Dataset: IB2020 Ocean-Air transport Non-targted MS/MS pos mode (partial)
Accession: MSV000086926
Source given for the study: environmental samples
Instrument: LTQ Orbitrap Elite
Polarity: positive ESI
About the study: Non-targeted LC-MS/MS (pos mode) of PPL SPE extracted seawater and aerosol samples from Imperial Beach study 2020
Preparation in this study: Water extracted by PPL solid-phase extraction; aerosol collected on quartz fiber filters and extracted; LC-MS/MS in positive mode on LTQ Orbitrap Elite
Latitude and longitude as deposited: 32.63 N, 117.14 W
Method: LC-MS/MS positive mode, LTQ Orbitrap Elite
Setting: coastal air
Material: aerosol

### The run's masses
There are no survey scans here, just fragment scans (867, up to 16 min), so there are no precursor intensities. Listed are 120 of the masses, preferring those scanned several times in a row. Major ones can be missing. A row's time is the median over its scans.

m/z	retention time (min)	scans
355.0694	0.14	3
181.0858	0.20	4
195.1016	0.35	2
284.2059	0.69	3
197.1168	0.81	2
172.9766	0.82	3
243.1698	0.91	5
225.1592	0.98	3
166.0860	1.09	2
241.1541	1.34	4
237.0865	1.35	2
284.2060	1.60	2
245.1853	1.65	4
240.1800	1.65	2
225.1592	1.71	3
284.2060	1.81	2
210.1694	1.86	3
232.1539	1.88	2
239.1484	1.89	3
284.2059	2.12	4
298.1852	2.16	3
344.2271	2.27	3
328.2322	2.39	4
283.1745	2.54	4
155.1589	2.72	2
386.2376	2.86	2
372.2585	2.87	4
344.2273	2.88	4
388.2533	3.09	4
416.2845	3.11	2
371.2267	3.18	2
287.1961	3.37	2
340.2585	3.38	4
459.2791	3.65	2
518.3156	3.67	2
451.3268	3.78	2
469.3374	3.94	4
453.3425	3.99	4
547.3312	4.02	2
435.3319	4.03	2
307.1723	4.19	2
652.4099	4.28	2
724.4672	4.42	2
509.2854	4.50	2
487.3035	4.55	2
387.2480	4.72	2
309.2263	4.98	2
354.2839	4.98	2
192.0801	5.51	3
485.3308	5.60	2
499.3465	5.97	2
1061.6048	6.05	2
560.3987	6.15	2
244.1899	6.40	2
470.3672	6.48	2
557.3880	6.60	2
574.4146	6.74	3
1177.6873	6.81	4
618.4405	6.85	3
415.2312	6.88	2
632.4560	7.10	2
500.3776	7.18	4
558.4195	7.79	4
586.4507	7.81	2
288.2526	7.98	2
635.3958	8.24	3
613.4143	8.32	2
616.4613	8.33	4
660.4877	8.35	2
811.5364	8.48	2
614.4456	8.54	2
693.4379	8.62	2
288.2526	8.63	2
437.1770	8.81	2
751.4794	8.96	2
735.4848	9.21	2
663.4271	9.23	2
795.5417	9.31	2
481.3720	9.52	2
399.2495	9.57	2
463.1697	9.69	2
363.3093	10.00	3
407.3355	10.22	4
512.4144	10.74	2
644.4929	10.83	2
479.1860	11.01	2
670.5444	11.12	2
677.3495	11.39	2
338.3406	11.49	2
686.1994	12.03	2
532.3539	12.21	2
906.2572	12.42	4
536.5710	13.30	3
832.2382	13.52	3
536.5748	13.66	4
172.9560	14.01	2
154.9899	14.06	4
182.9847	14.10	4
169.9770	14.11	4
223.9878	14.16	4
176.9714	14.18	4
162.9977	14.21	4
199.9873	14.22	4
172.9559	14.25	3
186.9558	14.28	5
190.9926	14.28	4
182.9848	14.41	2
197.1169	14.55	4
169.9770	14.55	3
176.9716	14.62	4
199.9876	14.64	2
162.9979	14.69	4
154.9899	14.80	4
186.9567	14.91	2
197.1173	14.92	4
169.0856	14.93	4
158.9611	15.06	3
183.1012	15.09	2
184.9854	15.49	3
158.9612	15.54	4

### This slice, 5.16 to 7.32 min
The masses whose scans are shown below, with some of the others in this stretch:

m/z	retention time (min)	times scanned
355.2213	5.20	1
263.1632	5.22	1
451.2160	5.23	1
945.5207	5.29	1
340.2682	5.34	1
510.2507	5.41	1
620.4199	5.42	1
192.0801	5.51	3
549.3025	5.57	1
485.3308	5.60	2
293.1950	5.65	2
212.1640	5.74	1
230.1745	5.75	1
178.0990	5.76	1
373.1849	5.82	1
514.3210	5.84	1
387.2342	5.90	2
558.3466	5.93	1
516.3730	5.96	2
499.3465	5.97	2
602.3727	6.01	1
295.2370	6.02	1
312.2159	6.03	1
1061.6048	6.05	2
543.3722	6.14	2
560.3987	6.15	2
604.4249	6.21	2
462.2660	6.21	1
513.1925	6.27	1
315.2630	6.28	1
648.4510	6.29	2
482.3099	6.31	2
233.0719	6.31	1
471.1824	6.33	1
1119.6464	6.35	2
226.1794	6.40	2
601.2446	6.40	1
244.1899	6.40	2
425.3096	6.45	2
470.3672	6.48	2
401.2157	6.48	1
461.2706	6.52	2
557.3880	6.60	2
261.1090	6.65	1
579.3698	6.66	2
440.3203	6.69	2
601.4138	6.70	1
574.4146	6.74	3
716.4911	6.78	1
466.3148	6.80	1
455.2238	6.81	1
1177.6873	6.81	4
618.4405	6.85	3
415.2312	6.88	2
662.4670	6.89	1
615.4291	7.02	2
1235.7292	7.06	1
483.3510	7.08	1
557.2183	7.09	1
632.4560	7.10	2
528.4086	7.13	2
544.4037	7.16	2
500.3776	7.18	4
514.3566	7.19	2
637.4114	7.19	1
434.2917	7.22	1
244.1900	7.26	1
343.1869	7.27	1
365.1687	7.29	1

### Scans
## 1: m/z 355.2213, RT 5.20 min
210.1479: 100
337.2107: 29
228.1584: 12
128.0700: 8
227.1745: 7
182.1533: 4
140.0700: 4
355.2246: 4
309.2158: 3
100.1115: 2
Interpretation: C18H31N2O5+; most likely C18H30N2O5 as [M+H]+. No structure assigned. (p = 0.70).
Assigned peaks:
  355.2246 = precursor
  337.2107 = C18H29N2O4+ (H2O lost)
  228.1584 = C12H22NO3+
  227.1745 = C12H23N2O2+
  210.1479 = C12H20NO2+
  182.1533 = C11H20NO+
  140.0700 = C7H10NO2+
  128.0700 = C6H10NO2+

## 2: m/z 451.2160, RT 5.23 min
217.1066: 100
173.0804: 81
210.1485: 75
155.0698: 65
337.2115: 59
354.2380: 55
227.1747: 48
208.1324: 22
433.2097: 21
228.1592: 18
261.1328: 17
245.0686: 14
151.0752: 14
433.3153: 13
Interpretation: By mass alone: 173.0804 C8H13O4+, 155.0698 C8H11O3+, 151.0752 C9H11O2+.

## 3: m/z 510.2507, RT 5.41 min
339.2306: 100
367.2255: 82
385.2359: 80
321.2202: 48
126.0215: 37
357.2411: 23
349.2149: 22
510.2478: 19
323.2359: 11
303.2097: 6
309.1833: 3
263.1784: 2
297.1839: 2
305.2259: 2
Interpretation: C26H39NO7S, [M+H]+: CC(CCC(=O)NCCS(=O)(=O)O)C1CCC2C3C(=O)CC4CC(=O)CCC4(C)C3CC(=O)C12C or an isomer (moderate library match).
Assigned peaks:
  510.2478 = precursor
  385.2359 = C24H33O4+
  367.2255 = C24H31O3+
  349.2149 = C24H29O2+
  339.2306 = C23H31O2+
  321.2202 = C23H29O+
  309.1833 = C21H25O2+
  303.2097 = C23H27+
  297.1839 = C20H25O2+
  263.1784 = C20H23+
  126.0215 = C2H8NO3S+

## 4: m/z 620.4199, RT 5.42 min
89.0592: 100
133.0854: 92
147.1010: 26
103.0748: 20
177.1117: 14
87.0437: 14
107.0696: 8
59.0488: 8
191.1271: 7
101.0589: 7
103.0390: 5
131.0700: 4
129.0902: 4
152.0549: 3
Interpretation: C28H62NO13+; most likely C28H58O13 as [M+NH4]+. No structure assigned. (p = 0.96). Likely class: Organooxygen compounds.
Assigned peaks:
  191.1271 = C9H19O4+
  177.1117 = C8H17O4+
  147.1010 = C7H15O3+
  133.0854 = C6H13O3+
  131.0700 = C6H11O3+
  107.0696 = C4H11O3+
  103.0748 = C5H11O2+
  103.0390 = C4H7O3+
  101.0589 = C5H9O2+
  89.0592 = C4H9O2+
  87.0437 = C4H7O2+
  59.0488 = C3H7O+

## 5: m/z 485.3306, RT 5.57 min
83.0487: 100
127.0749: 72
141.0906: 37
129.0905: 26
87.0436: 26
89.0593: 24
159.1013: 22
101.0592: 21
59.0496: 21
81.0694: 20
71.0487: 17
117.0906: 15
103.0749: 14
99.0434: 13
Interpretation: C23H49O10+; most likely C23H48O10 as [M+H]+. No structure assigned. (p = 0.91). Likely class: Organooxygen compounds.
Assigned peaks:
  159.1013 = C8H15O3+
  141.0906 = C8H13O2+
  129.0905 = C7H13O2+
  127.0749 = C7H11O2+
  117.0906 = C6H13O2+
  103.0749 = C5H11O2+
  101.0592 = C5H9O2+
  99.0434 = C5H7O2+
  89.0593 = C4H9O2+
  87.0436 = C4H7O2+
  83.0487 = C5H7O+
  81.0694 = C6H9+
  71.0487 = C4H7O+
  59.0496 = C3H7O+

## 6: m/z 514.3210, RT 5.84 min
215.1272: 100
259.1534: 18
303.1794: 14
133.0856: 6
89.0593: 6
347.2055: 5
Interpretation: C23H48NO11+; most likely C23H44O11 as [M+NH4]+. No structure assigned. (p = 0.88).
Assigned peaks:
  259.1534 = C13H23O5+
  215.1272 = C11H19O4+
  133.0856 = C6H13O3+
  89.0593 = C4H9O2+
Ranked candidates for C23H44O11 [M+NH4]+:
  O=C(O)CCCCCCCC(=O)OCCOCCOCCOCCOCCOCCOCCO (in silico) 15%
  O=C(CCCCCCCC(=O)OCCOCCOCCOCCO)OCCOCCOCCO (in silico) 7%
  something else 78%

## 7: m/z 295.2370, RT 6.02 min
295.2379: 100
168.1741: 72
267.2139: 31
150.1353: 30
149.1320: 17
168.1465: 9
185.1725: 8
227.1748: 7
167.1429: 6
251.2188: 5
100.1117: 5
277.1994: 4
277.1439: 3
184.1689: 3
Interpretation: Ion formula C17H31N2O2+; adduct and structure open. A better scan would help confirm this. (p = 0.94).
Assigned peaks:
  295.2379 = precursor
  227.1748 = C12H23N2O2+ (C5H8 lost)
  168.1741 = C11H22N+
  167.1429 = C11H19O+
  149.1320 = C11H17+
  100.1117 = C6H14N+

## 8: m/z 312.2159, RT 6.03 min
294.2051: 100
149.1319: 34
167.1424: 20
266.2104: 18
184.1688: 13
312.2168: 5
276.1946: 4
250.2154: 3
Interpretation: Ion formula C17H30NO4+; adduct and structure open. (p = 1.00).
Assigned peaks:
  312.2168 = precursor
  294.2051 = C17H28NO3+ (H2O lost)
  266.2104 = C16H28NO2+ (CH2O2 lost)
  184.1688 = C11H22NO+
  167.1424 = C11H19O+
  149.1319 = C11H17+

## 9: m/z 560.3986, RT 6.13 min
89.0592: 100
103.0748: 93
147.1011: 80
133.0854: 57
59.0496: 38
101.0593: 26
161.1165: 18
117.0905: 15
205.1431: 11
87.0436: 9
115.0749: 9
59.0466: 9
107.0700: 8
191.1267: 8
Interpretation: C26H58NO11+; most likely C26H54O11 as [M+NH4]+. No structure assigned. (p = 0.96). Likely class: Organooxygen compounds.
Assigned peaks:
  205.1431 = C10H21O4+
  191.1267 = C9H19O4+
  161.1165 = C8H17O3+
  147.1011 = C7H15O3+
  133.0854 = C6H13O3+
  117.0905 = C6H13O2+
  115.0749 = C6H11O2+
  107.0700 = C4H11O3+
  103.0748 = C5H11O2+
  101.0593 = C5H9O2+
  89.0592 = C4H9O2+
  87.0436 = C4H7O2+
  59.0496 = C3H7O+

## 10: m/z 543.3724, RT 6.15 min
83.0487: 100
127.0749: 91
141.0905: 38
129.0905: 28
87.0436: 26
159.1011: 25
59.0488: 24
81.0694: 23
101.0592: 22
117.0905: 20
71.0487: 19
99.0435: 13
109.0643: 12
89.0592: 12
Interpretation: Elutes with scan 9, and together they fit one molecule, C26H54O11, as [M+NH4]+ there and [M+H]+ here. So this ion is probably C26H55O11+.
Assigned peaks:
  159.1011 = C8H15O3+
  141.0905 = C8H13O2+
  129.0905 = C7H13O2+
  127.0749 = C7H11O2+
  117.0905 = C6H13O2+
  109.0643 = C7H9O+
  101.0592 = C5H9O2+
  99.0435 = C5H7O2+
  89.0592 = C4H9O2+
  87.0436 = C4H7O2+
  83.0487 = C5H7O+
  81.0694 = C6H9+
  71.0487 = C4H7O+
  59.0488 = C3H7O+

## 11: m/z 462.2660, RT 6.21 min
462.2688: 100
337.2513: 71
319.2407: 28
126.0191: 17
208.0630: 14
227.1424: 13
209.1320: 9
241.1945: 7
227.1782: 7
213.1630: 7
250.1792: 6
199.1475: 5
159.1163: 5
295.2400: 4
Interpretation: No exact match. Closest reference: Taurodeoxycholic acid, CC(CCC(=O)NCCS(=O)(=O)O)C1CCC2C3CCC4CC(O)CCC4(C)C3CC(O)C12C ([M+H-2H2O]+ 464.2829), shifted by -2.0157 (-H2). Ion formula C26H40NO4S+. Treat the relationship as a lead only.
Assigned peaks:
  462.2688 = precursor
  337.2513 = C24H33O+
  319.2407 = C24H31+
  241.1945 = C18H25+
  227.1782 = C17H23+
  227.1424 = C16H19O+
  213.1630 = C16H21+
  209.1320 = C16H17+
  208.0630 = C7H14NO4S+
  199.1475 = C15H19+
  159.1163 = C12H15+
  126.0191 = C5H4NO3+

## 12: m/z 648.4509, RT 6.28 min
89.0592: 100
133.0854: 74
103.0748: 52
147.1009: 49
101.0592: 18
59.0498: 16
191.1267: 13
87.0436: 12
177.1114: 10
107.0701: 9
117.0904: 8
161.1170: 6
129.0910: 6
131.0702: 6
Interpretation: C30H66NO13+; most likely C30H62O13 as [M+NH4]+. No structure assigned. (p = 0.86). Likely class: Organooxygen compounds.
Assigned peaks:
  191.1267 = C9H19O4+
  177.1114 = C8H17O4+
  161.1170 = C8H17O3+
  147.1009 = C7H15O3+
  133.0854 = C6H13O3+
  131.0702 = C6H11O3+
  129.0910 = C7H13O2+
  117.0904 = C6H13O2+
  107.0701 = C4H11O3+
  103.0748 = C5H11O2+
  101.0592 = C5H9O2+
  89.0592 = C4H9O2+
  87.0436 = C4H7O2+
  59.0498 = C3H7O+

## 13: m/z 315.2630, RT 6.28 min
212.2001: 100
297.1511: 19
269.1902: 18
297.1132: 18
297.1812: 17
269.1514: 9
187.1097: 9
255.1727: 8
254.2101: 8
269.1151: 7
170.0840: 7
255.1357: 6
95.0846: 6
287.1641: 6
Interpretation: Tentative composition C17H35N2O3+. A better scan would help confirm this. (p = 0.87).
Assigned peaks:
  254.2101 = C15H28NO2+ (C2H7NO lost)
  212.2001 = C13H26NO+
  95.0846 = C7H11+
Ranked candidates:
  carboxymethyl-[3-(decanoylamino)propyl]-dimethylazanium, CCCCCCCCCC(=O)NCCC[N+](C)(C)CC(=O)O as [M]+ 6%
  2-[3-(decanoylamino)propyl-dimethylazaniumyl]acetate, CCCCCCCCCC(=O)NCCC[N+](C)(C)CC(=O)[O-] as [M+H]+ 4%
  something else 90%

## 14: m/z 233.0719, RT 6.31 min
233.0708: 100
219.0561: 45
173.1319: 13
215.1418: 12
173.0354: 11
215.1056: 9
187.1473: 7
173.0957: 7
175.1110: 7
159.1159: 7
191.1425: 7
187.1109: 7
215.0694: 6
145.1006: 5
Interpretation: Tentative composition C13H14O2P+. A better scan would help confirm this.

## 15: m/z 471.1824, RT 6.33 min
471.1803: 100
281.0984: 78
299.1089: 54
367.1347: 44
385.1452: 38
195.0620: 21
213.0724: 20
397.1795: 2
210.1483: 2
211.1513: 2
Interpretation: Likely CC(O)CC(=O)OC(C)CC(=O)OC(C)CC(=O)OC(C)CC(=O)OC(C)CC(=O)O (C20H32O11, [M+Na]+). (p = 0.78). Likely class: Carboxylic acids and derivatives.
Assigned peaks:
  471.1803 = precursor
  385.1452 = C16H26NaO9+ (C4H6O2 lost)
  367.1347 = C16H24NaO8+
  299.1089 = C12H20NaO7+
  281.0984 = C12H18NaO6+
  213.0724 = C8H14NaO5+
  195.0620 = C8H12NaO4+
Ranked candidates for C20H32O11 [M+Na]+:
  CC(O)CC(=O)OC(C)CC(=O)OC(C)CC(=O)OC(C)CC(=O)OC(C)CC(=O)O 78%
  something else 22%

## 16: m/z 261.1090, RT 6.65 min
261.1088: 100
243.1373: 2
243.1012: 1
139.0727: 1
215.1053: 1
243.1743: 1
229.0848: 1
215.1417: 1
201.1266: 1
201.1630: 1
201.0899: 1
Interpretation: Tentative composition C13H18NaO4+. A better scan would help confirm this.

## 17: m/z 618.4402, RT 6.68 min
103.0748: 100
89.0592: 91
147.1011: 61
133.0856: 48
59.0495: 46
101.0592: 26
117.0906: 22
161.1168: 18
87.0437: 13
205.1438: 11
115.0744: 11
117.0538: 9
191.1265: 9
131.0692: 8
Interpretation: C29H64NO12+; most likely C29H60O12 as [M+NH4]+. No structure assigned. (p = 0.83). Likely class: Organooxygen compounds.
Assigned peaks:
  191.1265 = C9H19O4+
  161.1168 = C8H17O3+
  147.1011 = C7H15O3+
  133.0856 = C6H13O3+
  131.0692 = C6H11O3+
  117.0906 = C6H13O2+
  117.0538 = C5H9O3+
  115.0744 = C6H11O2+
  103.0748 = C5H11O2+
  101.0592 = C5H9O2+
  89.0592 = C4H9O2+
  87.0437 = C4H7O2+
  59.0495 = C3H7O+
Ranked candidates for C29H60O12 [M+NH4]+:
  CCCCCCOCCOCCOCCOCCOCCOCCOCCOCCOCCOCCOCCOC 44%
  something else 56%

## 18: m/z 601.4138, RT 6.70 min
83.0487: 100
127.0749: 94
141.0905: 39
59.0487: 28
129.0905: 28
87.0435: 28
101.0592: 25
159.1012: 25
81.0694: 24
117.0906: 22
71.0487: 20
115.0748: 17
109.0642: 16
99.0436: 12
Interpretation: Tentative composition C29H61O12+. (p = 0.82).
Assigned peaks:
  159.1012 = C8H15O3+
  141.0905 = C8H13O2+
  129.0905 = C7H13O2+
  127.0749 = C7H11O2+
  117.0906 = C6H13O2+
  115.0748 = C6H11O2+
  109.0642 = C7H9O+
  101.0592 = C5H9O2+
  99.0436 = C5H7O2+
  87.0435 = C4H7O2+
  83.0487 = C5H7O+
  81.0694 = C6H9+
  71.0487 = C4H7O+
  59.0487 = C3H7O+

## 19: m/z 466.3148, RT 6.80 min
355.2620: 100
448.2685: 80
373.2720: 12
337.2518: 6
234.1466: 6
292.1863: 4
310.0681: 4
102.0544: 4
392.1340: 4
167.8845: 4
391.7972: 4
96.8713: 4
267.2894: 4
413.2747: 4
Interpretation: Tentative composition C26H44NO6+. A better scan would help confirm this. (p = 0.77).
Assigned peaks:
  373.2720 = C24H37O3+ (C2H7NO3 lost)
  355.2620 = C24H35O2+
  337.2518 = C24H33O+
  102.0544 = C4H8NO2+

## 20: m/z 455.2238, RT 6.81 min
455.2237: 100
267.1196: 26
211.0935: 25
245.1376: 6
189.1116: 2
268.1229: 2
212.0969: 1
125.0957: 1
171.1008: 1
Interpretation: Tentative composition C21H36NaO9+.
Assigned peaks:
  455.2237 = precursor
  267.1196 = C12H20NaO5+
  245.1376 = C12H21O5+
  211.0935 = C9H16NaO4+
  189.1116 = C9H17O4+

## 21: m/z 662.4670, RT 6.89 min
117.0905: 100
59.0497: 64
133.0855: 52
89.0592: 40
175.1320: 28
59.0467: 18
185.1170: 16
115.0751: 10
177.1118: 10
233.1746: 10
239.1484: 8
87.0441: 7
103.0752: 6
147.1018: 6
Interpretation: C31H68NO13+; most likely C31H64O13 as [M+NH4]+. No structure assigned. A better scan would help confirm this. (p = 0.72).
Assigned peaks:
  239.1484 = C10H23O6+
  233.1746 = C12H25O4+
  185.1170 = C10H17O3+
  177.1118 = C8H17O4+
  175.1320 = C9H19O3+
  147.1018 = C7H15O3+
  133.0855 = C6H13O3+
  117.0905 = C6H13O2+
  115.0751 = C6H11O2+
  103.0752 = C5H11O2+
  89.0592 = C4H9O2+
  87.0441 = C4H7O2+
  59.0497 = C3H7O+

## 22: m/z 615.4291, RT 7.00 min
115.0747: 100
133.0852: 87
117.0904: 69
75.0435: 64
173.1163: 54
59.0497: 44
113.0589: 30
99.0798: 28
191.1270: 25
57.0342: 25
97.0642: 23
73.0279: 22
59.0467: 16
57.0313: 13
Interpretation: C30H63O12+; most likely C30H62O12 as [M+H]+. No structure assigned. (p = 0.88).
Assigned peaks:
  191.1270 = C9H19O4+
  173.1163 = C9H17O3+
  133.0852 = C6H13O3+
  117.0904 = C6H13O2+
  115.0747 = C6H11O2+
  113.0589 = C6H9O2+
  99.0798 = C6H11O+
  97.0642 = C6H9O+
  75.0435 = C3H7O2+
  73.0279 = C3H5O2+
  59.0497 = C3H7O+
  57.0342 = C3H5O+
Ranked candidates for C30H62O12 [M+H]+:
  CC(O)COC(C)COC(C)COCC(COCC(C)OCC(C)OCC(C)O)OCC(C)OCC(C)OCC(C)O 7%
  CC(CO)OCC(C)OCC(C)OCC(C)OCC(C)OCC(C)OCC(C)OCC(C)OCC(C)OCC(O)CO (in silico) 5%
  COCCOCC(O)COC(C)COC(C)COC(C)COC(C)COC(C)COC(C)COC(C)COC(C)CO 4%
  CC(O)COC(C)COC(C)COC(COCC(C)OCC(C)OC(C)CO)COCC(C)OCC(C)OC(C)CO 3%
  something else 81%

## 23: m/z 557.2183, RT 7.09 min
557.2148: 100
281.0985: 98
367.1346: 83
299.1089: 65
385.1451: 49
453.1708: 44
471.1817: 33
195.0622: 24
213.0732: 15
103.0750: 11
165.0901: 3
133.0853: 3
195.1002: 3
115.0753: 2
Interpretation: By mass alone: 103.0750 C5H11O2+. Ranked ion formulas (unconfirmed): C24H38NaO13+, score 0.44.

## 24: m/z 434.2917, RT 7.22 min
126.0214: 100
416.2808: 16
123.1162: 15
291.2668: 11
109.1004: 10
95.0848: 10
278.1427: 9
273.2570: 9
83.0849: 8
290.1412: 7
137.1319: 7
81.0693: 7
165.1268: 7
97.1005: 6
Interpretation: Tentatively the lipid FA 20:1;O amide of taurine (C22H43NO5S, [M+H]+). (p = 0.67).
Assigned peaks:
  416.2808 = C22H42NO4S+ (H2O lost)
  291.2668 = C20H35O+
  290.1412 = C13H24NO4S+
  273.2570 = C20H33+
  165.1268 = C11H17O+
  137.1319 = C10H17+
  126.0214 = C2H8NO3S+
  123.1162 = C9H15+
  109.1004 = C8H13+
  97.1005 = C7H13+
  95.0848 = C7H11+
  83.0849 = C6H11+
  81.0693 = C6H9+

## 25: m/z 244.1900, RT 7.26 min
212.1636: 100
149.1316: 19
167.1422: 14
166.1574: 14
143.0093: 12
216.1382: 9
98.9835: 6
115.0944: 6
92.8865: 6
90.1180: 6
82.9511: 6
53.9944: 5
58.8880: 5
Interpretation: Ion formula C13H26NO3+; adduct and structure open. A better scan would help confirm this. (p = 0.96).
Assigned peaks:
  212.1636 = C12H22NO2+ (CH4O lost)
  167.1422 = C11H19O+ (C2H7NO2 lost)
  149.1316 = C11H17+

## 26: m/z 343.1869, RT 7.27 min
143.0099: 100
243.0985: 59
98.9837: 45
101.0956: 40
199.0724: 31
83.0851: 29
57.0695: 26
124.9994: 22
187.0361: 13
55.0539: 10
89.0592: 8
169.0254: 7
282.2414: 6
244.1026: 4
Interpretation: Tentatively bis(2-butoxyethyl) 2-hydroxyethyl phosphate, CCCCOCCOP(=O)(OCCO)OCCOCCCC (C14H31O7P, [M+H]+). (p = 0.62). Likely class: Organic phosphoric acids and derivatives.
Assigned peaks:
  243.0985 = C8H20O6P+
  199.0724 = C6H16O5P+
  187.0361 = C4H12O6P+
  169.0254 = C4H10O5P+
  143.0099 = C2H8O5P+
  124.9994 = C2H6O4P+
  101.0956 = C6H13O+
  98.9837 = H4O4P+
  89.0592 = C4H9O2+
  83.0851 = C6H11+
  57.0695 = C4H9+
  55.0539 = C4H7+
Ranked candidates for C14H31O7P [M+H]+:
  bis(2-butoxyethyl) 2-hydroxyethyl phosphate, CCCCOCCOP(=O)(OCCO)OCCOCCCC 62%
  CCCCOCCOCCOP(=O)(O)OCCOCCCC (in silico) 5%
  something else 33%

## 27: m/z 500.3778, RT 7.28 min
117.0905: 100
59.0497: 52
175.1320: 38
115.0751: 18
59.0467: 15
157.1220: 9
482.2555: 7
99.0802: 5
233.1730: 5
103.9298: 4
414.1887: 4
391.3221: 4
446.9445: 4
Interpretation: Likely PPG (8), CC(O)COC(C)COC(C)COC(C)COC(C)COC(C)COC(C)COC(C)CO (C24H50O9, [M+NH4]+). (p = 0.85). Likely class: Organooxygen compounds.
Assigned peaks:
  233.1730 = C12H25O4+
  175.1320 = C9H19O3+
  157.1220 = C9H17O2+
  117.0905 = C6H13O2+
  115.0751 = C6H11O2+
  99.0802 = C6H11O+
  59.0497 = C3H7O+
Ranked candidates for C24H50O9 [M+NH4]+:
  PPG (8), CC(O)COC(C)COC(C)COC(C)COC(C)COC(C)COC(C)COC(C)CO 85%
  something else 15%

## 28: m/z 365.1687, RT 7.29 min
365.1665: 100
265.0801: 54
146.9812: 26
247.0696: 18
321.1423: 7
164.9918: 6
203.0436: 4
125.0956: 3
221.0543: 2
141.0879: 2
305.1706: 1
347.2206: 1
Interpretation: Appears at about the same time as scan 26, and the two masses fit one molecule, C14H31O7P, as [M+H]+ there and [M+Na]+ here. Likely bis(2-butoxyethyl) 2-hydroxyethyl phosphate, CCCCOCCOP(=O)(OCCO)OCCOCCCC (C14H31O7P, [M+Na]+). (p = 0.74). Likely class: Organic phosphoric acids and derivatives.
Assigned peaks:
  365.1665 = precursor
  321.1423 = C12H27NaO6P+ (C2H4O lost)
  265.0801 = C8H19NaO6P+
  247.0696 = C8H17NaO5P+
  221.0543 = C6H15NaO5P+
  203.0436 = C6H13NaO4P+
  164.9918 = C2H7NaO5P+
  146.9812 = C2H5NaO4P+
  125.0956 = C8H13O+
Ranked candidates for C14H31O7P [M+Na]+:
  bis(2-butoxyethyl) 2-hydroxyethyl phosphate, CCCCOCCOP(=O)(OCCO)OCCOCCCC 74%
  something else 26%

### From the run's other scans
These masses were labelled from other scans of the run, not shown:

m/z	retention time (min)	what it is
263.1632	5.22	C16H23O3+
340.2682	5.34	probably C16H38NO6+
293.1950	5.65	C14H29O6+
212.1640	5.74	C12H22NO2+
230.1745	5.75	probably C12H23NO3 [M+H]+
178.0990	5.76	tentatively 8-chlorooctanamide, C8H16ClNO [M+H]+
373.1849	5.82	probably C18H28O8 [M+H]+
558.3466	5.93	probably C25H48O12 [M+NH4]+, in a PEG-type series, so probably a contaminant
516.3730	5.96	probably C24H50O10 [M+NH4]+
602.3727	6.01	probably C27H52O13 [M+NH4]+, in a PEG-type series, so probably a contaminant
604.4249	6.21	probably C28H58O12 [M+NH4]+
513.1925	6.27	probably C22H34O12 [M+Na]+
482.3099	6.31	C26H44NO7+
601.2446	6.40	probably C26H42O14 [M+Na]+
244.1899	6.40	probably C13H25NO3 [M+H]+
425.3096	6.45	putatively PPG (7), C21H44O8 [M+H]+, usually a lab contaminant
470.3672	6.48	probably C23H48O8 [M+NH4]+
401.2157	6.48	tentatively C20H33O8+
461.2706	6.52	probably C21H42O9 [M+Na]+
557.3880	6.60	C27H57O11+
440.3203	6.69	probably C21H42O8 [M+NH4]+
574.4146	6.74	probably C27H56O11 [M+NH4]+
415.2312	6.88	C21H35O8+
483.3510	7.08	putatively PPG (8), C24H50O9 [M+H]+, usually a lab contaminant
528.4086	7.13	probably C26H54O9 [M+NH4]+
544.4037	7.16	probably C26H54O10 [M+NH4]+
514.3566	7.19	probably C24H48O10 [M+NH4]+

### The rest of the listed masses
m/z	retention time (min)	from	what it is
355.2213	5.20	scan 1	probably C18H30N2O5 [M+H]+
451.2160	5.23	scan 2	unassigned
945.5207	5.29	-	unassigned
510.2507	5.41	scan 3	tentatively CC(CCC(=O)NCCS(=O)(=O)O)C1CCC2C3C(=O)CC4CC(=O)CCC4(C)C3CC(=O)C12C or an isomer, C26H39NO7S [M+H]+
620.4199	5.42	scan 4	probably C28H58O13 [M+NH4]+
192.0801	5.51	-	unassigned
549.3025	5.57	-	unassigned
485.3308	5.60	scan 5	probably C23H48O10 [M+H]+
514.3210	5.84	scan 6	probably C23H44O11 [M+NH4]+, in a PEG-type series, so probably a contaminant
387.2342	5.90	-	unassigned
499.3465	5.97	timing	probably [M+H]+ of the molecule that gives 516.3730 (C24H50O10)
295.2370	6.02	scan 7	probably C17H31N2O2+
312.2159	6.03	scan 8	C17H30NO4+
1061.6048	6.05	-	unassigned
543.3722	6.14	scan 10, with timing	probably [M+H]+ of the molecule that gives 560.3987 (C26H54O11)
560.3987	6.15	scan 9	probably C26H54O11 [M+NH4]+
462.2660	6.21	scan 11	C26H40NO4S+
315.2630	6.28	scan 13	tentatively C17H35N2O3+
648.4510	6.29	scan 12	probably C30H62O13 [M+NH4]+
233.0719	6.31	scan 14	tentatively C13H14O2P+
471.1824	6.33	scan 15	likely CC(O)CC(=O)OC(C)CC(=O)OC(C)CC(=O)OC(C)CC(=O)OC(C)CC(=O)O, C20H32O11 [M+Na]+
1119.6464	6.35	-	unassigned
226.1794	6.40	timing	probably [M+H-H2O]+ of the molecule that gives 244.1899 (C13H25NO3)
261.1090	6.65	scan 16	tentatively C13H18NaO4+
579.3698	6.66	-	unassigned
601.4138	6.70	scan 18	tentatively C29H61O12+
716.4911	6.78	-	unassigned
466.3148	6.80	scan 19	tentatively C26H44NO6+
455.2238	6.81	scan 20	tentatively C21H36NaO9+
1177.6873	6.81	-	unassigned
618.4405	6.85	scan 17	probably C29H60O12 [M+NH4]+
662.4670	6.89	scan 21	probably C31H64O13 [M+NH4]+
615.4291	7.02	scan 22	probably C30H62O12 [M+H]+
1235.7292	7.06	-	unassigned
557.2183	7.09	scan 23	unassigned
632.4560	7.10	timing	probably [M+NH4]+ of the molecule that gives 615.4291 (C30H62O12)
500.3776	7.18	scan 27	likely PPG (8), C24H50O9 [M+NH4]+, usually a lab contaminant
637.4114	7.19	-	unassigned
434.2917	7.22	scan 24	tentatively FA 20:1;O amide of taurine, C22H43NO5S [M+H]+
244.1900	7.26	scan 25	probably C13H26NO3+
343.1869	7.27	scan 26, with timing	probably [M+H]+ of the molecule that gives 365.1687 (likely bis(2-butoxyethyl) 2-hydroxyethyl phosphate), usually a lab contaminant
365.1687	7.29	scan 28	likely bis(2-butoxyethyl) 2-hydroxyethyl phosphate, C14H31O7P [M+Na]+, usually a lab contaminant

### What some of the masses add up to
- At 5.96 min, 2 masses probably come from one molecule, C24H50O10: 516.3730 [M+NH4]+ and 499.3465 [M+H]+.
- At 6.15 min, 2 masses probably come from one molecule, C26H54O11: 560.3987 [M+NH4]+ and 543.3722 [M+H]+.
- At 6.40 min, 2 masses probably come from one molecule, C13H25NO3: 244.1899 [M+H]+ and 226.1794 [M+H-H2O]+.
- At 7.02 min, 2 masses probably come from one molecule, C30H62O12: 615.4291 [M+H]+ and 632.4560 [M+NH4]+.
- At 7.29 min, 2 masses probably come from one molecule, likely bis(2-butoxyethyl) 2-hydroxyethyl phosphate (C14H31O7P), usually a lab contaminant: 365.1687 [M+Na]+ and 343.1869 [M+H]+.